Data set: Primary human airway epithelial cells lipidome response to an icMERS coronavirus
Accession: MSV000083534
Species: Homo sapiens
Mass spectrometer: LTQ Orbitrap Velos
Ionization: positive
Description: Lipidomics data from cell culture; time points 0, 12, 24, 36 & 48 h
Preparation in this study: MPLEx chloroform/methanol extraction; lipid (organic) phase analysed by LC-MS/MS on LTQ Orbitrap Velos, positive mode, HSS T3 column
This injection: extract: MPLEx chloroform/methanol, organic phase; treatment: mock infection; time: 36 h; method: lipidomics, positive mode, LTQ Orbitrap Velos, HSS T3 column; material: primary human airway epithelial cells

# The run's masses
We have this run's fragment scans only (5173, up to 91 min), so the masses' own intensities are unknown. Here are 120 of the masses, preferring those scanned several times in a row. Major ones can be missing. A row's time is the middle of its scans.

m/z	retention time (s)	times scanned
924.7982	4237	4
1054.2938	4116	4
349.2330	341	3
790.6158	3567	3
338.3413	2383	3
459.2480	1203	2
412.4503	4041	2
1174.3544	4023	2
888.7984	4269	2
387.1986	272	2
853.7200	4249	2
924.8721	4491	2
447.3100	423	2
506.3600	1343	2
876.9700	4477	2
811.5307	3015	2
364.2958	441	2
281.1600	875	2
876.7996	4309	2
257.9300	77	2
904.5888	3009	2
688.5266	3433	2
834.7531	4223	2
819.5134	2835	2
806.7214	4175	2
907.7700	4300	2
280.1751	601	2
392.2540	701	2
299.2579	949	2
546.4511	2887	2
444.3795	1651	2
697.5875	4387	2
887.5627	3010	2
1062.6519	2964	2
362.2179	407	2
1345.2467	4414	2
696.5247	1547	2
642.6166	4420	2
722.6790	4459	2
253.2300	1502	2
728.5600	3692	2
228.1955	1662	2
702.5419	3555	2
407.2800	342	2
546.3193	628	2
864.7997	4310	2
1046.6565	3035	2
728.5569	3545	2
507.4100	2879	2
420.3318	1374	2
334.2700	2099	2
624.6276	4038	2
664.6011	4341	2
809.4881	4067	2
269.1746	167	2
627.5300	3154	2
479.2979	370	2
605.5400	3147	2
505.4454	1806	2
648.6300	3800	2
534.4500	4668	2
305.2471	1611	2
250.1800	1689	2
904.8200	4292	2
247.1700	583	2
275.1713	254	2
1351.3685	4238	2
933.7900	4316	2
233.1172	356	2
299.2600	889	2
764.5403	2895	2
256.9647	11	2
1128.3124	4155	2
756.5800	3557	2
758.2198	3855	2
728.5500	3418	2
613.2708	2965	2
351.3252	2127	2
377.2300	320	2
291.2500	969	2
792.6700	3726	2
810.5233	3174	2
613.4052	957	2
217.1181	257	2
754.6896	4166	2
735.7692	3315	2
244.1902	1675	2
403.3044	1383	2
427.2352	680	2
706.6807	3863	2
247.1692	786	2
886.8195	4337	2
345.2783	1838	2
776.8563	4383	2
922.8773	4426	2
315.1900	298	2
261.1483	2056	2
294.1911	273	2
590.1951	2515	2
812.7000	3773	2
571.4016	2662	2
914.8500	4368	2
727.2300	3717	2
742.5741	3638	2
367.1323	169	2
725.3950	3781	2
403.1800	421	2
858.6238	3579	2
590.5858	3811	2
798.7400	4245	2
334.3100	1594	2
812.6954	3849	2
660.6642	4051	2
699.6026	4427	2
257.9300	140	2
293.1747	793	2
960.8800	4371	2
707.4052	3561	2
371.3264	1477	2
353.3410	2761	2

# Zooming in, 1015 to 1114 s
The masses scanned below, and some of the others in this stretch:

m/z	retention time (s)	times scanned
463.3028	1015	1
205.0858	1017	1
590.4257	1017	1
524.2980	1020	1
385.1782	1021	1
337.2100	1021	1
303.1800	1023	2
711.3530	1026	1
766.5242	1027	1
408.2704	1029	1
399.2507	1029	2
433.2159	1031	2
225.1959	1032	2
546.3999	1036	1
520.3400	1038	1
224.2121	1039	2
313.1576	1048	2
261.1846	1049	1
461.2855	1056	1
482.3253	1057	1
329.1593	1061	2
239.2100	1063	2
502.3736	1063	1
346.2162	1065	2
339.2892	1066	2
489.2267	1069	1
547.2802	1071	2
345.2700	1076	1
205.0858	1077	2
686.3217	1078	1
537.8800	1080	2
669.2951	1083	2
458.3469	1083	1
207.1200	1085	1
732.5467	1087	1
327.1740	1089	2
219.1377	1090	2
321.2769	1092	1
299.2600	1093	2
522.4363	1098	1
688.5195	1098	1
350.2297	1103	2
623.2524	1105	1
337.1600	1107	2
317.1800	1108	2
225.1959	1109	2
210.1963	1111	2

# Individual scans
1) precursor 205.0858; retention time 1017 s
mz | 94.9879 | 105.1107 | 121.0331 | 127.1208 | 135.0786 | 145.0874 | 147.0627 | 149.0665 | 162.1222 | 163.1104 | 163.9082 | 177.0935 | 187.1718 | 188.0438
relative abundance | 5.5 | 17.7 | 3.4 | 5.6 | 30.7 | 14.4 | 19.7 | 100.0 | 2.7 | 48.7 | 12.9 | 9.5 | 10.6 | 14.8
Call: Ion formula probably C12H13O3+. This spectrum alone may not be enough to confirm it. Much of the strong signal is not assigned to this ion.

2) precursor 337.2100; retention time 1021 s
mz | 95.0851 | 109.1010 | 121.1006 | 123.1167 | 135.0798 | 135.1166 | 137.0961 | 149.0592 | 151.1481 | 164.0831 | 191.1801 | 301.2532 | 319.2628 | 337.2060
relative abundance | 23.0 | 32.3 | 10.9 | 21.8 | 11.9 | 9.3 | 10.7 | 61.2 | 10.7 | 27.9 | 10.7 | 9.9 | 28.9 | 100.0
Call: Low-mass fragments fit 151.1481 C11H19+, 137.0961 C9H13O+, 135.1166 C10H15+, 123.1167 C9H15+, 121.1006 C9H13+, 109.1010 C8H13+, 95.0851 C7H11+.

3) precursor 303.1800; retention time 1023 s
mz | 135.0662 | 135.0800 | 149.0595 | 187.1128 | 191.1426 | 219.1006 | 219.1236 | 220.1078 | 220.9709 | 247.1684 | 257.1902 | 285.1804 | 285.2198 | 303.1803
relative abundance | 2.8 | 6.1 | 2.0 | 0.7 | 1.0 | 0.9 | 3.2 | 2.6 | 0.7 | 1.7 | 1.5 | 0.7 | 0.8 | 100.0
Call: Low-mass fragments fit 135.0662 C6H7N4+.

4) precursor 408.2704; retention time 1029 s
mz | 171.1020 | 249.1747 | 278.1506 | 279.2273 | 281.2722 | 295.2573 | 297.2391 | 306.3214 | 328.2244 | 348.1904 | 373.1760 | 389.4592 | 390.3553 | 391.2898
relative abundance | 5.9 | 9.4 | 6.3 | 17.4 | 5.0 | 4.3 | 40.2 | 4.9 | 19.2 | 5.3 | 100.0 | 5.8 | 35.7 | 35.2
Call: Losses from the precursor: C5H7NO3 to 279.2273. Low-mass fragments fit 171.1020 C9H15O3+.

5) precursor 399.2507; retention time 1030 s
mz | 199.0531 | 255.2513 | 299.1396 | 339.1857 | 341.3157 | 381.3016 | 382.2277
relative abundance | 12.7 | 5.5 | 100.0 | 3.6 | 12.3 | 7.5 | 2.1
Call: Composition C18H40O7P+; not identified further. A better scan would help confirm this. Much of the strong signal is not assigned to this ion.

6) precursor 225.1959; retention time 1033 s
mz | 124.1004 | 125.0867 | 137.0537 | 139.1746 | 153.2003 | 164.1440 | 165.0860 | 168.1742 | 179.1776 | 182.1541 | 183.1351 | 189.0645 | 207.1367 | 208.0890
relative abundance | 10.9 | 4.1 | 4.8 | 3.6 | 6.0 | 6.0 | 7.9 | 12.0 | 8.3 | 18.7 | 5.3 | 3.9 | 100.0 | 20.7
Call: Composition C13H25N2O+; not identified further. A better scan would help confirm this. Much of the strong signal is not assigned to this ion.

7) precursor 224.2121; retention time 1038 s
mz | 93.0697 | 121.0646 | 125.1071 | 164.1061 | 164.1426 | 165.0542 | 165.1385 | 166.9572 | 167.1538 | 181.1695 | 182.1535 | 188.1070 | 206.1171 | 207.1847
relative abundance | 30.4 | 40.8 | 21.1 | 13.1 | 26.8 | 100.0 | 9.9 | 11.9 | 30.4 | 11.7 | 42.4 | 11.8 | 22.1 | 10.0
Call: Ion formula probably C13H26N3+. This spectrum alone may not be enough to confirm it.

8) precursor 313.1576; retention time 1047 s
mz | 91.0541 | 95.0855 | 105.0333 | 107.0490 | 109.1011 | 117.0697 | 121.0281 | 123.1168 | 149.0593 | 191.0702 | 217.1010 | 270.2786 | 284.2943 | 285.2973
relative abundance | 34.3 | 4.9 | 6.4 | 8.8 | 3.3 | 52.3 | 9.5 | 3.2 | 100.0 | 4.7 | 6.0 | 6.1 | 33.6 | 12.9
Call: Ion formula probably C23H21O+. This spectrum alone may not be enough to confirm it. Much of the strong signal is not assigned to this ion.

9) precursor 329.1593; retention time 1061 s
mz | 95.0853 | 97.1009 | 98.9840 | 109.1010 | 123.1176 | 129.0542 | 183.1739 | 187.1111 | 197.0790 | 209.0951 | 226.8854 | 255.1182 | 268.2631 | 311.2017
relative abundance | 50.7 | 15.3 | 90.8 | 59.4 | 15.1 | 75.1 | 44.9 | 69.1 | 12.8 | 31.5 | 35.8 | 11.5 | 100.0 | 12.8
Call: Low-mass fragments fit 109.1010 C8H13+, 97.1009 C7H13+, 95.0853 C7H11+.

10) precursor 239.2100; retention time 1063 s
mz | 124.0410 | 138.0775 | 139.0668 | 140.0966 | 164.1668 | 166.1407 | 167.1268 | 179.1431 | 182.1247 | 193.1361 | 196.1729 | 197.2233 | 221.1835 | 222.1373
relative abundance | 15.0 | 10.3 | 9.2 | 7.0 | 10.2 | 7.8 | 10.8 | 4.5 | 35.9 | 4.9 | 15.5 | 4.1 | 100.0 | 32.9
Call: Composition C14H27N2O+; not identified further. A better scan would help confirm this. Much of the strong signal is not assigned to this ion.

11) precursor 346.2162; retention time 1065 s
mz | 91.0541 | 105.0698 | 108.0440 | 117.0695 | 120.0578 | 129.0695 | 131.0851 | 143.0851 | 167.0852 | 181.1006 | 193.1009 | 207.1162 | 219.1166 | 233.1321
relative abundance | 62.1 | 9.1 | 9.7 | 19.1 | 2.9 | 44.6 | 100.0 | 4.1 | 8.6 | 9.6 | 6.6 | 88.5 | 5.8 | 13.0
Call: Ion formula probably C24H28NO+. (p = 0.82).
Peak formulas, by exact mass:
  233.1321 C18H17+ loss of C6H11NO
  219.1166 C17H15+ loss of C7H13NO
  207.1162 C16H15+ loss of C8H13NO
  193.1009 C15H13+ loss of C9H15NO
  181.1006 C14H13+ loss of C10H15NO
  167.0852 C13H11+ loss of C11H17NO
  143.0851 C11H11+
  131.0851 C10H11+
  129.0695 C10H9+
  117.0695 C9H9+
  105.0698 C8H9+
  91.0541 C7H7+

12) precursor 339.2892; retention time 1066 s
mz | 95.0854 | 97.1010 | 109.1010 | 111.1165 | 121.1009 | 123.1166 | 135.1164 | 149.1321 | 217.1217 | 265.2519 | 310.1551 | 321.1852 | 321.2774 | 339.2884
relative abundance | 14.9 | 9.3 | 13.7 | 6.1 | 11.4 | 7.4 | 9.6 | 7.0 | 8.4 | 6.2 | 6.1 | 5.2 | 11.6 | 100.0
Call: Composition C21H39O3+; not identified further. (p = 1.00).
Peak formulas, by exact mass:
  339.2884 C21H39O3+ precursor
  321.2774 C21H37O2+ loss of H2O
  265.2519 C18H33O+ loss of C3H6O2
  149.1321 C11H17+ loss of C10H22O3
  135.1164 C10H15+
  123.1166 C9H15+
  121.1009 C9H13+
  111.1165 C8H15+
  109.1010 C8H13+
  97.1010 C7H13+
  95.0854 C7H11+

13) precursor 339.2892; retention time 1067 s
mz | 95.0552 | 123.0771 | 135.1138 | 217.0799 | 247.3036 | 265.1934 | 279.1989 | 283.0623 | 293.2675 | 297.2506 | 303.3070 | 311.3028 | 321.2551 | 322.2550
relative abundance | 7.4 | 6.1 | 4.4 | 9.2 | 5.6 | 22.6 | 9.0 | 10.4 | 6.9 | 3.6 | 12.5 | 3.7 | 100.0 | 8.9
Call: Composition C21H39O3+; not identified further. A better scan would help confirm this. Much of the strong signal is not assigned to this ion.

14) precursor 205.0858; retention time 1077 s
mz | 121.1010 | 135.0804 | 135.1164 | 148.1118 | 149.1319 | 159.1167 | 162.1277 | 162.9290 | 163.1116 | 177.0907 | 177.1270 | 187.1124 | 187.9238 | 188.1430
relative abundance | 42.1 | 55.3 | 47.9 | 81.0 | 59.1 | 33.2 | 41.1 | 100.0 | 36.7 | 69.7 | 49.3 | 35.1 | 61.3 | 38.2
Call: Composition C12H13O3+; not identified further. A better scan would help confirm this.

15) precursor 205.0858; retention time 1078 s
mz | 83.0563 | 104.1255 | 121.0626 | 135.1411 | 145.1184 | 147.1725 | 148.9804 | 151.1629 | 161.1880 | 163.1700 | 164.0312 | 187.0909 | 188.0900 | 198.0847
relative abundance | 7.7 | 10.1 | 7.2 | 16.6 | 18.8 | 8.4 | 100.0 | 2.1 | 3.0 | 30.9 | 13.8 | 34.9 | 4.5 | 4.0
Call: Ion formula probably C12H13O3+. A better scan would help confirm this. Much of the strong signal is not assigned to this ion.

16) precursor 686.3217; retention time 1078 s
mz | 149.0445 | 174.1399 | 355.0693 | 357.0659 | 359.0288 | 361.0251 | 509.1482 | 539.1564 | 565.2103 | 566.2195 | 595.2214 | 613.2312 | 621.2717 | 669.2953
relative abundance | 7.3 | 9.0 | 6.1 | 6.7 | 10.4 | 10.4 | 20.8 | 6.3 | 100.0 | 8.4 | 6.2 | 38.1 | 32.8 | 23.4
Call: Precursor ion composition C35H41FN9O5+; no structure assigned.
Peak formulas, by exact mass:
  669.2953 C35H38FN8O5+ loss of NH3
  621.2717 C34H34FN8O3+
  613.2312 C31H30FN8O5+ loss of C4H11N
  566.2195 C32H29FN5O4+ loss of C3H12N4O
  509.1482 C30H22FN2O5+ loss of C5H19N7
  174.1399 C8H17FN3+

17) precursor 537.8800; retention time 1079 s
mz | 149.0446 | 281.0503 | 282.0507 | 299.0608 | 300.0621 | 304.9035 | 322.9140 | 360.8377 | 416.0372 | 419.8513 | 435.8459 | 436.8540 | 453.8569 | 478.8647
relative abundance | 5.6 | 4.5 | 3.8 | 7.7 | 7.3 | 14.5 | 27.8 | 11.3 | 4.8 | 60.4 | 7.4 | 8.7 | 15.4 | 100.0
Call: Reads as inorganic or metal-containing ion. (p = 0.80)

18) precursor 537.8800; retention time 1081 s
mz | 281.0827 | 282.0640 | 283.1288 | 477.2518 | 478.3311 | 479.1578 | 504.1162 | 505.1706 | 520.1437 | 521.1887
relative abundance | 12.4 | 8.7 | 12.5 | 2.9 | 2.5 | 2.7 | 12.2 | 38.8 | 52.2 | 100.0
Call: Reads as inorganic or metal-containing ion. A better scan would help confirm this. (p = 0.78)

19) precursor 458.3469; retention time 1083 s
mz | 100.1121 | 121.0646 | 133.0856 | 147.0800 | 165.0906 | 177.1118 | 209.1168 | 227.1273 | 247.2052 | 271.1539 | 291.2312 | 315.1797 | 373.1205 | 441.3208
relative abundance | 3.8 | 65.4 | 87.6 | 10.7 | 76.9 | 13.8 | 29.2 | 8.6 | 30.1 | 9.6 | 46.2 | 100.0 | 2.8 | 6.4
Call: C25H48NO6+; most likely C25H44O6 as [M+NH4]+. No structure assigned. (p = 1.00).
Peak formulas, by exact mass:
  441.3208 C25H45O6+ loss of NH3
  315.1797 C16H27O6+ loss of C9H21N
  271.1539 C14H23O5+ loss of C11H25NO
  247.2052 C17H27O+
  227.1273 C12H19O4+
  209.1168 C12H17O3+
  165.0906 C10H13O2+
  147.0800 C10H11O+
  121.0646 C8H9O+
Ranked candidates for C25H44O6 [M+NH4]+:
  CCCCCCC(C)(C)c1ccc(OCCOCCOCCOCCOCCO)cc1: 0.43
  CCCCCCCCCc1ccc(OCCOCCOCCOCCOCCO)cc1: 0.11
  CCCCCC(C)(CC)c1ccc(OCCOCCOCCOCCOCCO)cc1: 0.04
  CCC(C)CCC(CC)c1ccc(OCCOCCOCCOCCOCCO)cc1: 0.04
  something else: 0.38

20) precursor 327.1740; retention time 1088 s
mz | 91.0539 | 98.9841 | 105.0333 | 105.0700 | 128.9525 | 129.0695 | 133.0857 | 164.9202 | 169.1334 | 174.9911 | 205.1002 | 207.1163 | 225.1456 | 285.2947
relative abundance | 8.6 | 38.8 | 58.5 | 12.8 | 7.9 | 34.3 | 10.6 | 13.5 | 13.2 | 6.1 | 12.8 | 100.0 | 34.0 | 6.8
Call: Ion formula probably C24H23O+. (p = 0.57).
Peak formulas, by exact mass:
  207.1163 C16H15+ loss of C8H8O
  205.1002 C16H13+ loss of C8H10O
  129.0695 C10H9+ loss of C14H14O
  105.0700 C8H9+
  105.0333 C7H5O+
  91.0539 C7H7+
Ranked candidates for C24H22O [M+H]+:
  O=C(CC(CC=Cc1ccccc1)c1ccccc1)c1ccccc1 (in silico): 0.15
  something else: 0.85

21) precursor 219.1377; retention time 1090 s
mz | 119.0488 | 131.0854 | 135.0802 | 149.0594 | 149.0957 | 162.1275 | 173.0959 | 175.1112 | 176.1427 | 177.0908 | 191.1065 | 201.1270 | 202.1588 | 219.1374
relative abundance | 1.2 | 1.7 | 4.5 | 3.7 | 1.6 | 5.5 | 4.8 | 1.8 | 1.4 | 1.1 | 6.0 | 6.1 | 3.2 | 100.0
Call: C14H19O2+; most likely C14H18O2 as [M+H]+. No structure assigned. (p = 0.92).
Peak formulas, by exact mass:
  219.1374 C14H19O2+ precursor
  201.1270 C14H17O+ loss of H2O
  191.1065 C12H15O2+ loss of C2H4
  177.0908 C11H13O2+ loss of C3H6
  175.1112 C12H15O+ loss of C2H4O
  173.0959 C12H13O+ loss of C2H6O
  149.0957 C10H13O+ loss of C4H6O
  149.0594 C9H9O2+ loss of C5H10
  135.0802 C9H11O+ loss of C5H8O
  131.0854 C10H11+ loss of C4H8O2
  119.0488 C8H7O+ loss of C6H12O

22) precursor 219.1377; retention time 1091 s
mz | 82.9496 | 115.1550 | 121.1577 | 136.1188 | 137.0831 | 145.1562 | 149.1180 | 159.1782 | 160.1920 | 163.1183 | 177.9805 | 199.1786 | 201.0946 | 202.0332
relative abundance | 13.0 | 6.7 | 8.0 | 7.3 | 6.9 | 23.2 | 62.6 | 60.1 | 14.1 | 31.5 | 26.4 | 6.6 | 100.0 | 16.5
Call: Composition C14H19O2+; not identified further. A better scan would help confirm this. Much of the strong signal is not assigned to this ion.

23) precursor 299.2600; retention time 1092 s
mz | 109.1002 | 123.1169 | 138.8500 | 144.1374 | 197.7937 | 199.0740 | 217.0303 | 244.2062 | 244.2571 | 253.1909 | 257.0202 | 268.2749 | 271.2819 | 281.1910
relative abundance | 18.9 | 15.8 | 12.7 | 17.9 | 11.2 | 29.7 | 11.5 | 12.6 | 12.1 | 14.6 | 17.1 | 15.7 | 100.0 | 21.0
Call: Low-mass fragments fit 123.1169 C9H15+.

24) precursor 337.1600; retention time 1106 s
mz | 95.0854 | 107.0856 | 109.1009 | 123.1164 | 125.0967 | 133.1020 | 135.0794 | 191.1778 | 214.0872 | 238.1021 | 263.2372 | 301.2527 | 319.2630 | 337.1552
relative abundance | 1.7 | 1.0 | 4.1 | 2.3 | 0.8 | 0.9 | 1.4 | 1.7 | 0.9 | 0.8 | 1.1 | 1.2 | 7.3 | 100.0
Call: Low-mass fragments fit 123.1164 C9H15+, 109.1009 C8H13+, 107.0856 C8H11+, 95.0854 C7H11+.

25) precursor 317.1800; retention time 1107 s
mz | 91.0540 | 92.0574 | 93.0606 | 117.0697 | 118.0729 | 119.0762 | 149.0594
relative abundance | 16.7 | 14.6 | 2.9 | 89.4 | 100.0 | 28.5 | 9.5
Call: Low-mass fragments fit 117.0697 C9H9+, 91.0540 C7H7+. Commonly read as 91.0540 (benzyl or tropylium), though other structures fit.

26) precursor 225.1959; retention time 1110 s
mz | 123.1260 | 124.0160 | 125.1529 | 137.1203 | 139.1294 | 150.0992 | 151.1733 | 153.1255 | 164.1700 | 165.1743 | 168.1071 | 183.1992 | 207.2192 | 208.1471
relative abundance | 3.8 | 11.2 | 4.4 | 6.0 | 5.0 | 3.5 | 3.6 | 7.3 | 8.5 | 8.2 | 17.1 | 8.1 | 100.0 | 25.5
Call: Composition C13H25N2O+; not identified further. A better scan would help confirm this. Much of the strong signal is not assigned to this ion.

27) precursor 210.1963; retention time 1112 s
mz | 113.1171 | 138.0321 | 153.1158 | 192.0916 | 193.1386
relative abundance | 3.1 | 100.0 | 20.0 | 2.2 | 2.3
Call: Composition C12H24N3+; not identified further. A better scan would help confirm this. Much of the strong signal is not assigned to this ion.

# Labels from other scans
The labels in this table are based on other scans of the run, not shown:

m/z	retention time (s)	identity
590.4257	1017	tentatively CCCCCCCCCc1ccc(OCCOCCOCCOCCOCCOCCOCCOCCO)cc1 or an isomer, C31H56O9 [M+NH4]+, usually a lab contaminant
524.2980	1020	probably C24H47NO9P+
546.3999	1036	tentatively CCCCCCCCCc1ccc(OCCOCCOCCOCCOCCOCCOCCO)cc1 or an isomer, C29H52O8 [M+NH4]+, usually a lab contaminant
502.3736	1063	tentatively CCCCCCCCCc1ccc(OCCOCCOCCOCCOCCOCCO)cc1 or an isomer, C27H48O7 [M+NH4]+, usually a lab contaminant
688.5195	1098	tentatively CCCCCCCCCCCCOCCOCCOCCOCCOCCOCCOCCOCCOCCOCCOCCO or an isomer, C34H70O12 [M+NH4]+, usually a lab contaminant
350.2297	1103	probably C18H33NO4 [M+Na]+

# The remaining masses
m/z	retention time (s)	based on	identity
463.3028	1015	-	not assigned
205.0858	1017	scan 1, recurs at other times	tentatively C12H13O3+ (the spectrum may be mixed) (perhaps background, or a peak's tail)
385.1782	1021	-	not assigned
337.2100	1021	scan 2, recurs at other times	not assigned (perhaps background, or a peak's tail)
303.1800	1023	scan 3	not assigned
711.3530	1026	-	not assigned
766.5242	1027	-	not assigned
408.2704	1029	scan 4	not assigned
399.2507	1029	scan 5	probably C18H40O7P+ (the spectrum may be mixed)
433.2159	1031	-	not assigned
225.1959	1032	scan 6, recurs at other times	probably C13H25N2O+ (the spectrum may be mixed) (perhaps background, or a peak's tail)
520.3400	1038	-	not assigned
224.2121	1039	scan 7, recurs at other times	tentatively C13H26N3+ (perhaps background, or a peak's tail)
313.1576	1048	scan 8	tentatively C23H21O+ (the spectrum may be mixed)
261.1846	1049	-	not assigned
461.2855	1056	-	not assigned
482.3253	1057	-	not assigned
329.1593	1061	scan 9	not assigned
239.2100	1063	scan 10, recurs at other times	probably C14H27N2O+ (the spectrum may be mixed) (perhaps background, or a peak's tail)
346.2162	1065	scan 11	tentatively C24H28NO+
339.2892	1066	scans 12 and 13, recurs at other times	C21H39O3+ (perhaps background, or a peak's tail)
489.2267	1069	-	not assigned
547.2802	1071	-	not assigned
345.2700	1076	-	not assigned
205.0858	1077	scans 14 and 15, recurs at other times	probably C12H13O3+ (perhaps background, or a peak's tail)
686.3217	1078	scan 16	C35H41FN9O5+
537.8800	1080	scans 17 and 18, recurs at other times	probably an inorganic or metal-containing ion (perhaps background, or a peak's tail)
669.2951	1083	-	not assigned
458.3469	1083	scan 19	probably C25H44O6 [M+NH4]+
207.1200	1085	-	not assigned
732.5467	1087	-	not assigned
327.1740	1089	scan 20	tentatively C24H23O+
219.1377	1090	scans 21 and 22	probably C14H18O2 [M+H]+
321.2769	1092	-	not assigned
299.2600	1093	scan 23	not assigned
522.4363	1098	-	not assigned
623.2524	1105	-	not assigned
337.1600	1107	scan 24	not assigned
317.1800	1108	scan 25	not assigned
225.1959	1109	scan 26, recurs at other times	probably C13H25N2O+ (the spectrum may be mixed) (perhaps background, or a peak's tail)
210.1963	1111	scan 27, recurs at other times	probably C12H24N3+ (the spectrum may be mixed) (perhaps background, or a peak's tail)